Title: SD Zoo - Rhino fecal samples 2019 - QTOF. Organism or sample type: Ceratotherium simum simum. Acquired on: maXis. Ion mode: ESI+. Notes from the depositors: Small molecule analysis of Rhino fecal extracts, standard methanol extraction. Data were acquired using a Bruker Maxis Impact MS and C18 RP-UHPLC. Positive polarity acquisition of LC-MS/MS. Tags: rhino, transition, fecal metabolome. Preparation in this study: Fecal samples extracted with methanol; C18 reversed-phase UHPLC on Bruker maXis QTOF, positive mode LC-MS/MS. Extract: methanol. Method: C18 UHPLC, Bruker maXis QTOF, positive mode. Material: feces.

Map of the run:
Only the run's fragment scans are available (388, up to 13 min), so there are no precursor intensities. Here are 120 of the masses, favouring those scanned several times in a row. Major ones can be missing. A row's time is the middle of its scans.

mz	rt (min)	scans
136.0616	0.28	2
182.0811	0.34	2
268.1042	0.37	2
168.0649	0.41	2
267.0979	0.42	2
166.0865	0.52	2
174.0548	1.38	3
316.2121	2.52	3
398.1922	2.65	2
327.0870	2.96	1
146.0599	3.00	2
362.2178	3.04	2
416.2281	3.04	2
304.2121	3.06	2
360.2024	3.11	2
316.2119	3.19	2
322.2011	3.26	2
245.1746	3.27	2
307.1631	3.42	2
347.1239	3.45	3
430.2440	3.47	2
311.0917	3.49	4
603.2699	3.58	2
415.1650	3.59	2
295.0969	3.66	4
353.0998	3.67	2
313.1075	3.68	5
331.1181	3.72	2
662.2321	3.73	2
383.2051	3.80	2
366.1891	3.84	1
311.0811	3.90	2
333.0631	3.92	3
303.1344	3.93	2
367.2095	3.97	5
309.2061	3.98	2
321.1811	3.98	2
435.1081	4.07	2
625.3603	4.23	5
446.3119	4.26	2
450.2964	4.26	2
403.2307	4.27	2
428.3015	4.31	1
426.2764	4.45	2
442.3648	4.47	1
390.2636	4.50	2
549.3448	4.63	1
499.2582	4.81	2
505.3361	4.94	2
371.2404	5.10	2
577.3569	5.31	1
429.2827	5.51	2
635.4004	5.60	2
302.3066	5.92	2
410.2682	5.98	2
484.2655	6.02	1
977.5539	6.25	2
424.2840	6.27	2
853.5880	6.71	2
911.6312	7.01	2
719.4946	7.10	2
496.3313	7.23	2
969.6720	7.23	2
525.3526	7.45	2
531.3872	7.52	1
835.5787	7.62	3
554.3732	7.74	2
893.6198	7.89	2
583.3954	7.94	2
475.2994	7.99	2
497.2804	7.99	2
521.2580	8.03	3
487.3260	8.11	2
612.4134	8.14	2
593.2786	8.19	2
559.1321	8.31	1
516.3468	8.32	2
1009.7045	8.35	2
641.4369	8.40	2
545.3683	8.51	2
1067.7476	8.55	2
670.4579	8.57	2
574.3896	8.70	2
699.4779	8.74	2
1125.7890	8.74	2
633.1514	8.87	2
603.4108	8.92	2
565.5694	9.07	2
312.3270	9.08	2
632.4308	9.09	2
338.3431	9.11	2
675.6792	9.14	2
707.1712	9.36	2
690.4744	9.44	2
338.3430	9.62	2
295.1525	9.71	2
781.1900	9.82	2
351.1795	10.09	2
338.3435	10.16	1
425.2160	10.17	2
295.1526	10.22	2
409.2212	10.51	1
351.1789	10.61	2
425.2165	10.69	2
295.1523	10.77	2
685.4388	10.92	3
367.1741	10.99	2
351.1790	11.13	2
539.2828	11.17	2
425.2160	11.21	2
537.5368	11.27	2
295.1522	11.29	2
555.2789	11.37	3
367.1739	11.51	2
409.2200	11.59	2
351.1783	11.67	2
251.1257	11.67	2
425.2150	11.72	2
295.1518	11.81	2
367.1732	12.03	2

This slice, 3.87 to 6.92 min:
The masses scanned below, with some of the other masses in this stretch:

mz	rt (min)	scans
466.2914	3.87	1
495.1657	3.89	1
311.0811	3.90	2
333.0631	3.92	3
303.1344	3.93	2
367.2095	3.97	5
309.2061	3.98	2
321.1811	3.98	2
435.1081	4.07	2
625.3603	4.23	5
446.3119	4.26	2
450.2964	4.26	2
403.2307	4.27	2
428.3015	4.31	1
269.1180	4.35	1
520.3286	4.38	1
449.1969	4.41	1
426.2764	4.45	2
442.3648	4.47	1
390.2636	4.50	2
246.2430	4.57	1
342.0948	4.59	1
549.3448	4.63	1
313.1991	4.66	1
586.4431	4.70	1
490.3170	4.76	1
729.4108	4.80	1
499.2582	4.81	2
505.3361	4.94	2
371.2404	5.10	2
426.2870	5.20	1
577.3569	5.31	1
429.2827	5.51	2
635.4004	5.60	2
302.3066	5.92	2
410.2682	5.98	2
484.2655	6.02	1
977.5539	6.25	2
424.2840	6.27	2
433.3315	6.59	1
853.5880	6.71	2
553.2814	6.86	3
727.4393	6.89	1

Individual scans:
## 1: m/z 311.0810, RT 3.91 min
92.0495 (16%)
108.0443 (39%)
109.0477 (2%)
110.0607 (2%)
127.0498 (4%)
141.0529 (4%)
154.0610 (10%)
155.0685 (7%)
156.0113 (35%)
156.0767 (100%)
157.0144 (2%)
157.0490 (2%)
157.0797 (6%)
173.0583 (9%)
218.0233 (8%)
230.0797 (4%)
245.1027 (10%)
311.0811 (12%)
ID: [M+H]+ of C12H14N4O4S, probably Sulfadimethoxine, COc1cc(NS(=O)(=O)c2ccc(N)cc2)nc(OC)n1.
Chance of each structure for C12H14N4O4S [M+H]+: 79% Sulfadimethoxine, COc1cc(NS(=O)(=O)c2ccc(N)cc2)nc(OC)n1 | 9% sulphamoprine, COc1cc(OC)nc(NS(=O)(=O)c2ccc(N)cc2)n1 | 5% Sulfadoxine, COc1ncnc(NS(=O)(=O)c2ccc(N)cc2)c1OC | 7% none of these
Assigned peaks: 92.0495 = C6H6N+ | 108.0443 = C6H6NO+ | 154.0610 = C6H8N3O2+ | 156.0113 = C6H6NO2S+ | 156.0767 = C6H10N3O2+ | 218.0233 = C6H8N3O4S+ (loss of C6H7N) | 245.1027 = C12H13N4O2+ (loss of H2O2S) | 311.0811 = C12H15N4O4S+ (precursor)

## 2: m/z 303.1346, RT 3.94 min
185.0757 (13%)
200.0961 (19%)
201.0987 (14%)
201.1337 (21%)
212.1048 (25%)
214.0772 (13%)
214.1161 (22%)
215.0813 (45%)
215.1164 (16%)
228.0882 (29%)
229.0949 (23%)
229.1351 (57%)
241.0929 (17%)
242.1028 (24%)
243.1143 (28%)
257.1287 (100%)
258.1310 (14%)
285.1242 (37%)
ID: Ion C16H19N2O4+, likely [M+H]+ of C16H18N2O4; structure open. This scan alone may not settle the call.
Chance of each structure for C16H18N2O4 [M+H]+: 13% C=CC1=C(C)C(=O)NC1=CC1=C(C)C(CCC(=O)O)C(=O)N1 | 12% C=CC1=C(C)C(=CC2=C(C)C(CCC(=O)O)C(=O)N2)NC1=O | 75% none of these
Assigned peaks: 215.0813 = C12H11N2O2+ (loss of C4H8O2) | 215.1164 = C13H15N2O+ (loss of C3H4O3) | 229.0949 = C13H13N2O2+ (loss of C3H6O2) | 229.1351 = C14H17N2O+ (loss of C2H2O3) | 243.1143 = C14H15N2O2+ (loss of C2H4O2) | 257.1287 = C15H17N2O2+ (loss of CH2O2) | 285.1242 = C16H17N2O3+ (loss of H2O)

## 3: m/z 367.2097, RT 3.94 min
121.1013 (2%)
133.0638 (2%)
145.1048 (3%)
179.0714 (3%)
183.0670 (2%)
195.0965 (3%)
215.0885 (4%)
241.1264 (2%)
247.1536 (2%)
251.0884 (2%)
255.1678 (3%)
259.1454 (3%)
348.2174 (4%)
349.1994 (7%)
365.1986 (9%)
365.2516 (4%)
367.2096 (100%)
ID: Tentative composition C18H32NaO6+. This scan alone may not settle the call.

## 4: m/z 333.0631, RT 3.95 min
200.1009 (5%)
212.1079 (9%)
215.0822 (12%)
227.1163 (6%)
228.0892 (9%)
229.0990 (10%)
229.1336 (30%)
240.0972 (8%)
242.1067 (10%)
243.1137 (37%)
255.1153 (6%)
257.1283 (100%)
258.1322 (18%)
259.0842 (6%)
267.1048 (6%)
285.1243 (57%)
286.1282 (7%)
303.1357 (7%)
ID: Appears at about the same time as scan 1, and together they fit one molecule, C12H14N4O4S, as [M+H]+ there and [M+Na]+ here. The ion is then C12H14N4NaO4S+.

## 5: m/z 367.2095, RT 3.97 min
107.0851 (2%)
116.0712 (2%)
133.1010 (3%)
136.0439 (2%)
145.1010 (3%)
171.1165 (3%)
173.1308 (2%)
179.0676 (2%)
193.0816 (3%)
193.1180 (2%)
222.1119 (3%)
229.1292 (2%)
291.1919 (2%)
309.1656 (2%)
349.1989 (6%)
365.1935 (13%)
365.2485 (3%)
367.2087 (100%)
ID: Tentative composition C18H32NaO6+. This scan alone may not settle the call.
Assigned peaks: 107.0851 = C8H11+ | 133.1010 = C10H13+ | 145.1010 = C11H13+ | 171.1165 = C13H15+ | 179.0676 = C8H12NaO3+ | 193.0816 = C9H14NaO3+ | 193.1180 = C10H18NaO2+ | 309.1656 = C15H26NaO5+ (loss of C3H6O) | 349.1989 = C18H30NaO5+ (loss of H2O) | 367.2087 = C18H32NaO6+ (precursor)

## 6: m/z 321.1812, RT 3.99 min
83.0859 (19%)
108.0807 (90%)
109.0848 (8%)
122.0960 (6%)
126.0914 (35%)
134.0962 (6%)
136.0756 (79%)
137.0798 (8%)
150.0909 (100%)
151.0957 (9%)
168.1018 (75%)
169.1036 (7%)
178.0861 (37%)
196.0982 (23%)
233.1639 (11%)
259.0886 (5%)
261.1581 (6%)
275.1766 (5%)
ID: Ion C17H25N2O4+, likely [M+H]+ of C17H24N2O4; structure open.
Assigned peaks: 83.0859 = C6H11+ | 108.0807 = C7H10N+ | 122.0960 = C8H12N+ | 126.0914 = C7H12NO+ | 134.0962 = C9H12N+ | 136.0756 = C8H10NO+ | 150.0909 = C9H12NO+ | 168.1018 = C9H14NO2+ | 178.0861 = C10H12NO2+ | 196.0982 = C10H14NO3+ | 233.1639 = C14H21N2O+ (loss of C3H4O3) | 261.1581 = C15H21N2O2+ (loss of C2H4O2) | 275.1766 = C16H23N2O2+ (loss of CH2O2)

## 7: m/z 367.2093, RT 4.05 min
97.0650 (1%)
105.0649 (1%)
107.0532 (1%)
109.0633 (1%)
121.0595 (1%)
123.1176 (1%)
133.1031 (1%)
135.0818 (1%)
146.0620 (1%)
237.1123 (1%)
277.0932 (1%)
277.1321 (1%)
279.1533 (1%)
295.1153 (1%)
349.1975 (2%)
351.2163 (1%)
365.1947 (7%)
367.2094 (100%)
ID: Tentative composition C18H32NaO6+. This scan alone may not settle the call.

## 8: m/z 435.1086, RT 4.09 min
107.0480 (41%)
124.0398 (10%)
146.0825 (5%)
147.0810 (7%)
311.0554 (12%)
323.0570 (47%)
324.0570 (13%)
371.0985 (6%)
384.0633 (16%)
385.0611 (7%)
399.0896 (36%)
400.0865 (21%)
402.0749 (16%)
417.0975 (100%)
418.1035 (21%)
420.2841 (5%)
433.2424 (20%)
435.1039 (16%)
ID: Ion C24H19O8+, likely [M+H]+ of C24H18O8; structure open.
Assigned peaks: 107.0480 = C7H7O+ | 147.0810 = C10H11O+ | 311.0554 = C17H11O6+ | 323.0570 = C18H11O6+ | 399.0896 = C24H15O6+ (loss of 2 H2O) | 417.0975 = C24H17O7+ (loss of H2O) | 435.1039 = C24H19O8+ (precursor)

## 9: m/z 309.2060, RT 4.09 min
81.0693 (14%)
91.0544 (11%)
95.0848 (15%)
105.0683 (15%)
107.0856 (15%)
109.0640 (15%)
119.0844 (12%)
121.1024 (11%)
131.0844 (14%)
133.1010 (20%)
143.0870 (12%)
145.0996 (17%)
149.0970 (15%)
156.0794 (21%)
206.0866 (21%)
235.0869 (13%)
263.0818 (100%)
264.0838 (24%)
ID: Tentative composition C18H29O4+.
Assigned peaks: 81.0693 = C6H9+ | 91.0544 = C7H7+ | 95.0848 = C7H11+ | 105.0683 = C8H9+ | 107.0856 = C8H11+ | 109.0640 = C7H9O+ | 119.0844 = C9H11+ | 121.1024 = C9H13+ | 131.0844 = C10H11+ | 133.1010 = C10H13+ | 143.0870 = C11H11+ | 145.0996 = C11H13+ | 149.0970 = C10H13O+

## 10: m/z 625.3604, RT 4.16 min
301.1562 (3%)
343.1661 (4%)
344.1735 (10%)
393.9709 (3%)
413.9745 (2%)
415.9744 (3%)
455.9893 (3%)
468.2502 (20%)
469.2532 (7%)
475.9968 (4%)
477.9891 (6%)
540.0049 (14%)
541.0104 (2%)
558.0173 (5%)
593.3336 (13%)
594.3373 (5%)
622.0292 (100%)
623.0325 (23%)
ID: Ion formula C34H49N4O7+; adduct and structure open. This scan alone may not settle the call. Much of the strong signal is not assigned to this ion.

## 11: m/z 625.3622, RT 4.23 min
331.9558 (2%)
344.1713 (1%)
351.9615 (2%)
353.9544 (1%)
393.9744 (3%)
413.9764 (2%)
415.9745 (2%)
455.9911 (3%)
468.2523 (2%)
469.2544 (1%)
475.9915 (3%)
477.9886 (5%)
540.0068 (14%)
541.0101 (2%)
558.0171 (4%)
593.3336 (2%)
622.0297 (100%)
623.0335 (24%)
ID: Tentative composition C34H49N4O7+. This scan alone may not settle the call. Much of the strong signal is not assigned to this ion.

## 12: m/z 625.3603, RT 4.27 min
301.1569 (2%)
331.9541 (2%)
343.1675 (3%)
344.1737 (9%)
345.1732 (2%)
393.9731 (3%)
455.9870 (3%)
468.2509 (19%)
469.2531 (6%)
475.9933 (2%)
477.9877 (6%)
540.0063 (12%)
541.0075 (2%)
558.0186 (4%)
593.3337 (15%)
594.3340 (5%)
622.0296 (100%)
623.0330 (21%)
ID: Tentative composition C34H49N4O7+. This scan alone may not settle the call. Much of the strong signal is not assigned to this ion.

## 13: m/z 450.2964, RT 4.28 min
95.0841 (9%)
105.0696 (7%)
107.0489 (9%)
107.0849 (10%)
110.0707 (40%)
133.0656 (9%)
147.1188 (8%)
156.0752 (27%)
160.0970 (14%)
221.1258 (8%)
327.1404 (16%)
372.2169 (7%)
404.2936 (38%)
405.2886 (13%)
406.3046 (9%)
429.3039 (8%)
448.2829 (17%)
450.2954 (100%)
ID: Tentative composition C24H40N3O5+.
Assigned peaks: 95.0841 = C7H11+ | 105.0696 = C8H9+ | 107.0489 = C7H7O+ | 107.0849 = C8H11+ | 110.0707 = C5H8N3+ | 133.0656 = C9H9O+ | 156.0752 = C6H10N3O2+ | 160.0970 = C7H14NO3+ | 372.2169 = C22H30NO4+ | 404.2936 = C23H38N3O3+ (loss of CH2O2) | 406.3046 = C23H40N3O3+ (loss of CO2) | 450.2954 = C24H40N3O5+ (precursor)

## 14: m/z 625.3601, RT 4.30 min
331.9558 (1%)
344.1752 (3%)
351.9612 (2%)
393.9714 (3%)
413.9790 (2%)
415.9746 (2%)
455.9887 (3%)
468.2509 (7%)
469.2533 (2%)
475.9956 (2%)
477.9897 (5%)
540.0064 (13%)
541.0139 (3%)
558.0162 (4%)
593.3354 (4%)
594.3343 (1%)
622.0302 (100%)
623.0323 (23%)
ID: Tentative composition C34H49N4O7+. This scan alone may not settle the call. Much of the strong signal is not assigned to this ion.

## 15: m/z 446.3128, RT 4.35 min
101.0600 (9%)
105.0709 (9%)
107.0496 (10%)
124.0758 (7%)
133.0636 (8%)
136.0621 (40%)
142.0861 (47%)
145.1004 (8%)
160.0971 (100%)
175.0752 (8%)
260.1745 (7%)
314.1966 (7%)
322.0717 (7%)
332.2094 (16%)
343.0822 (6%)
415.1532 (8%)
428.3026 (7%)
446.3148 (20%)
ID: Formula candidates: C23H44NO7+ 0.78. The first would be C23H43NO7 as [M+H]+. If C23H44NO7+: assigned product ions: 428.3026 C23H42NO6+, 332.2094 C16H30NO6+, 314.1966 C16H28NO5+, 175.0752 C11H11O2+, 160.0971 C7H14NO3+, 145.1004 C11H13+, 142.0861 C7H12NO2+, 136.0621 C4H10NO4+, 133.0636 C9H9O+, 124.0758 C7H10NO+, 107.0496 C7H7O+, 105.0709 C8H9+, 101.0600 C5H9O2+.

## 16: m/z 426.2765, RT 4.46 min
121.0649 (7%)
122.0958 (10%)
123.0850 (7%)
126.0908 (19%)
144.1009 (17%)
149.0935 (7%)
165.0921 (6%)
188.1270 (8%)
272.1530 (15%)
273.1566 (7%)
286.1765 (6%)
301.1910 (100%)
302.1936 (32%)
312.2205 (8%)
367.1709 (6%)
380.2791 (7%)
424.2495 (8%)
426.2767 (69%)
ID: Formula candidates: C25H36N3O3+ 0.13.

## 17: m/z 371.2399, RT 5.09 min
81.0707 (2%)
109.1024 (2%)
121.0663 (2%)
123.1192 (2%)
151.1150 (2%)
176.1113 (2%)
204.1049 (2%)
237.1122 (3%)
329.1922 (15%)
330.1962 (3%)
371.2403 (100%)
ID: Ion formula C18H36NaO6+; adduct and structure open. This scan alone may not settle the call.
Assigned peaks: 81.0707 = C6H9+ | 109.1024 = C8H13+ | 121.0663 = C8H9O+ | 329.1922 = C15H30NaO6+ (loss of C3H6) | 371.2403 = C18H36NaO6+ (precursor)

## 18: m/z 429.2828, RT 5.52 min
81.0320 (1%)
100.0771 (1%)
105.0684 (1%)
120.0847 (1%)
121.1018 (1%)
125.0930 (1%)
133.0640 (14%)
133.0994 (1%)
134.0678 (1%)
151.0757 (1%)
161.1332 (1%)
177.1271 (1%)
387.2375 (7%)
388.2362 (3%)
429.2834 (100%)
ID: Mass differences fit C3H6 to 387.2375. Low-mass fragments fit 121.1018 C9H13+.

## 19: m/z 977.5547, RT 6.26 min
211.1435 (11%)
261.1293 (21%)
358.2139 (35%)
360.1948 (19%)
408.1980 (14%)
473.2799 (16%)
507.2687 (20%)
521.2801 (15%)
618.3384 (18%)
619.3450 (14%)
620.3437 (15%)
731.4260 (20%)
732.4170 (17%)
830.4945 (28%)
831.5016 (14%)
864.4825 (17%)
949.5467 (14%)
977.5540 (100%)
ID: Tentatively Cyclolinopeptide E, CCC(C)C1NC(=O)C(Cc2ccccc2)NC(=O)C(C(C)CC)NC(=O)C2CCCN2C(=O)C(Cc2ccccc2)NC(=O)C(C(C)C)NC(=O)C(C(C)CC)NC(=O)C(CC[S+](C)[O-])NC1=O or a related isomer (C51H76N8O9S, [M+H]+). Likely class: Carboxylic acids and derivatives. This scan alone may not settle the call.

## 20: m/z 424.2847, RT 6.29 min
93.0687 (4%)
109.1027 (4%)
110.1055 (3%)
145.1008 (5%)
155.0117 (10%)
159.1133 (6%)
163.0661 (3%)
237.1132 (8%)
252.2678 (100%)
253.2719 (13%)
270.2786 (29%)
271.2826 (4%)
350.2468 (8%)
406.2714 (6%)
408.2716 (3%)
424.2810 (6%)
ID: Ion C20H43NO6P+, likely [M+H]+ of C20H42NO6P; structure open.
Assigned peaks: 109.1027 = C8H13+ | 145.1008 = C11H13+ | 252.2678 = C17H34N+ | 270.2786 = C17H36NO+ | 350.2468 = C17H37NO4P+ (loss of C3H6O2) | 406.2714 = C20H41NO5P+ (loss of H2O) | 424.2810 = C20H43NO6P+ (precursor)

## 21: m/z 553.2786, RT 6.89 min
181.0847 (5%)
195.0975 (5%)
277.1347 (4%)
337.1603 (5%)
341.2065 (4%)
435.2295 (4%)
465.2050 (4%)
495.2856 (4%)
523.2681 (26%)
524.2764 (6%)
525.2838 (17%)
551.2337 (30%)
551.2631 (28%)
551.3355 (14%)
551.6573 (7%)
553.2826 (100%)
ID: Tentative composition C30H42NaO8+. This scan alone may not settle the call.

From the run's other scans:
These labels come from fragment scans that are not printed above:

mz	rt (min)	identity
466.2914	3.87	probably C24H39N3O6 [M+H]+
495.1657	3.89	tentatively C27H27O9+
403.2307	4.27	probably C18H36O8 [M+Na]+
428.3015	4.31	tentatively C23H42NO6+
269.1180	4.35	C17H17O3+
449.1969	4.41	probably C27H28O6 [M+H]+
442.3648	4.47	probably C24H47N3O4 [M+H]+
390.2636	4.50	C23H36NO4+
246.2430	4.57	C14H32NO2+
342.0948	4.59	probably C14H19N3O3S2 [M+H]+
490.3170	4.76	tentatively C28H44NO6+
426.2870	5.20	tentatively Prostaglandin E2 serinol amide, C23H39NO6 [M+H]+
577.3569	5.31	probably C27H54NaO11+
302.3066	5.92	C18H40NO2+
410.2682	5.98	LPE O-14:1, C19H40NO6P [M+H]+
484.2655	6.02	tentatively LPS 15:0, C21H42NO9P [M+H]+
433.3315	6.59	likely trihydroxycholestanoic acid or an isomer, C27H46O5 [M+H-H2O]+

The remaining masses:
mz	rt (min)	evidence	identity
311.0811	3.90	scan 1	likely Sulfadimethoxine, C12H14N4O4S [M+H]+, often an added standard
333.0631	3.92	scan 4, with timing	probably [M+Na]+ of the molecule that gives 311.0811 (likely Sulfadimethoxine), often an added standard
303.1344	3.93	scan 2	probably C16H18N2O4 [M+H]+
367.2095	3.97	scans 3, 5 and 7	tentatively C18H32NaO6+
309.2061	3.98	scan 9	tentatively C18H29O4+
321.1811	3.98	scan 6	probably C17H24N2O4 [M+H]+
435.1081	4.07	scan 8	probably C24H18O8 [M+H]+
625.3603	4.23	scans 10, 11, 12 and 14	probably C34H49N4O7+ (the spectrum may be mixed)
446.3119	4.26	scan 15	unknown
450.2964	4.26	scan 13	tentatively C24H40N3O5+
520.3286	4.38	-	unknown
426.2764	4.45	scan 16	unknown
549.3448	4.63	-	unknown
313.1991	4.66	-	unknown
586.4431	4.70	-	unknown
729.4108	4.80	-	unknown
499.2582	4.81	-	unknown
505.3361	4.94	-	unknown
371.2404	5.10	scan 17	probably C18H36NaO6+
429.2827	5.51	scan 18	unknown
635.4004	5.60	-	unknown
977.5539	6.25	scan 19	tentatively Cyclolinopeptide E or an isomer, C51H76N8O9S [M+H]+
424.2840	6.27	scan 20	probably C20H42NO6P [M+H]+
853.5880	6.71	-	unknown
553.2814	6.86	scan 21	tentatively C30H42NaO8+
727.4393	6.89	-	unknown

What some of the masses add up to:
- At 3.90 min, 2 masses probably come from one molecule, likely Sulfadimethoxine (C12H14N4O4S), often an added standard: 311.0811 [M+H]+ and 333.0631 [M+Na]+.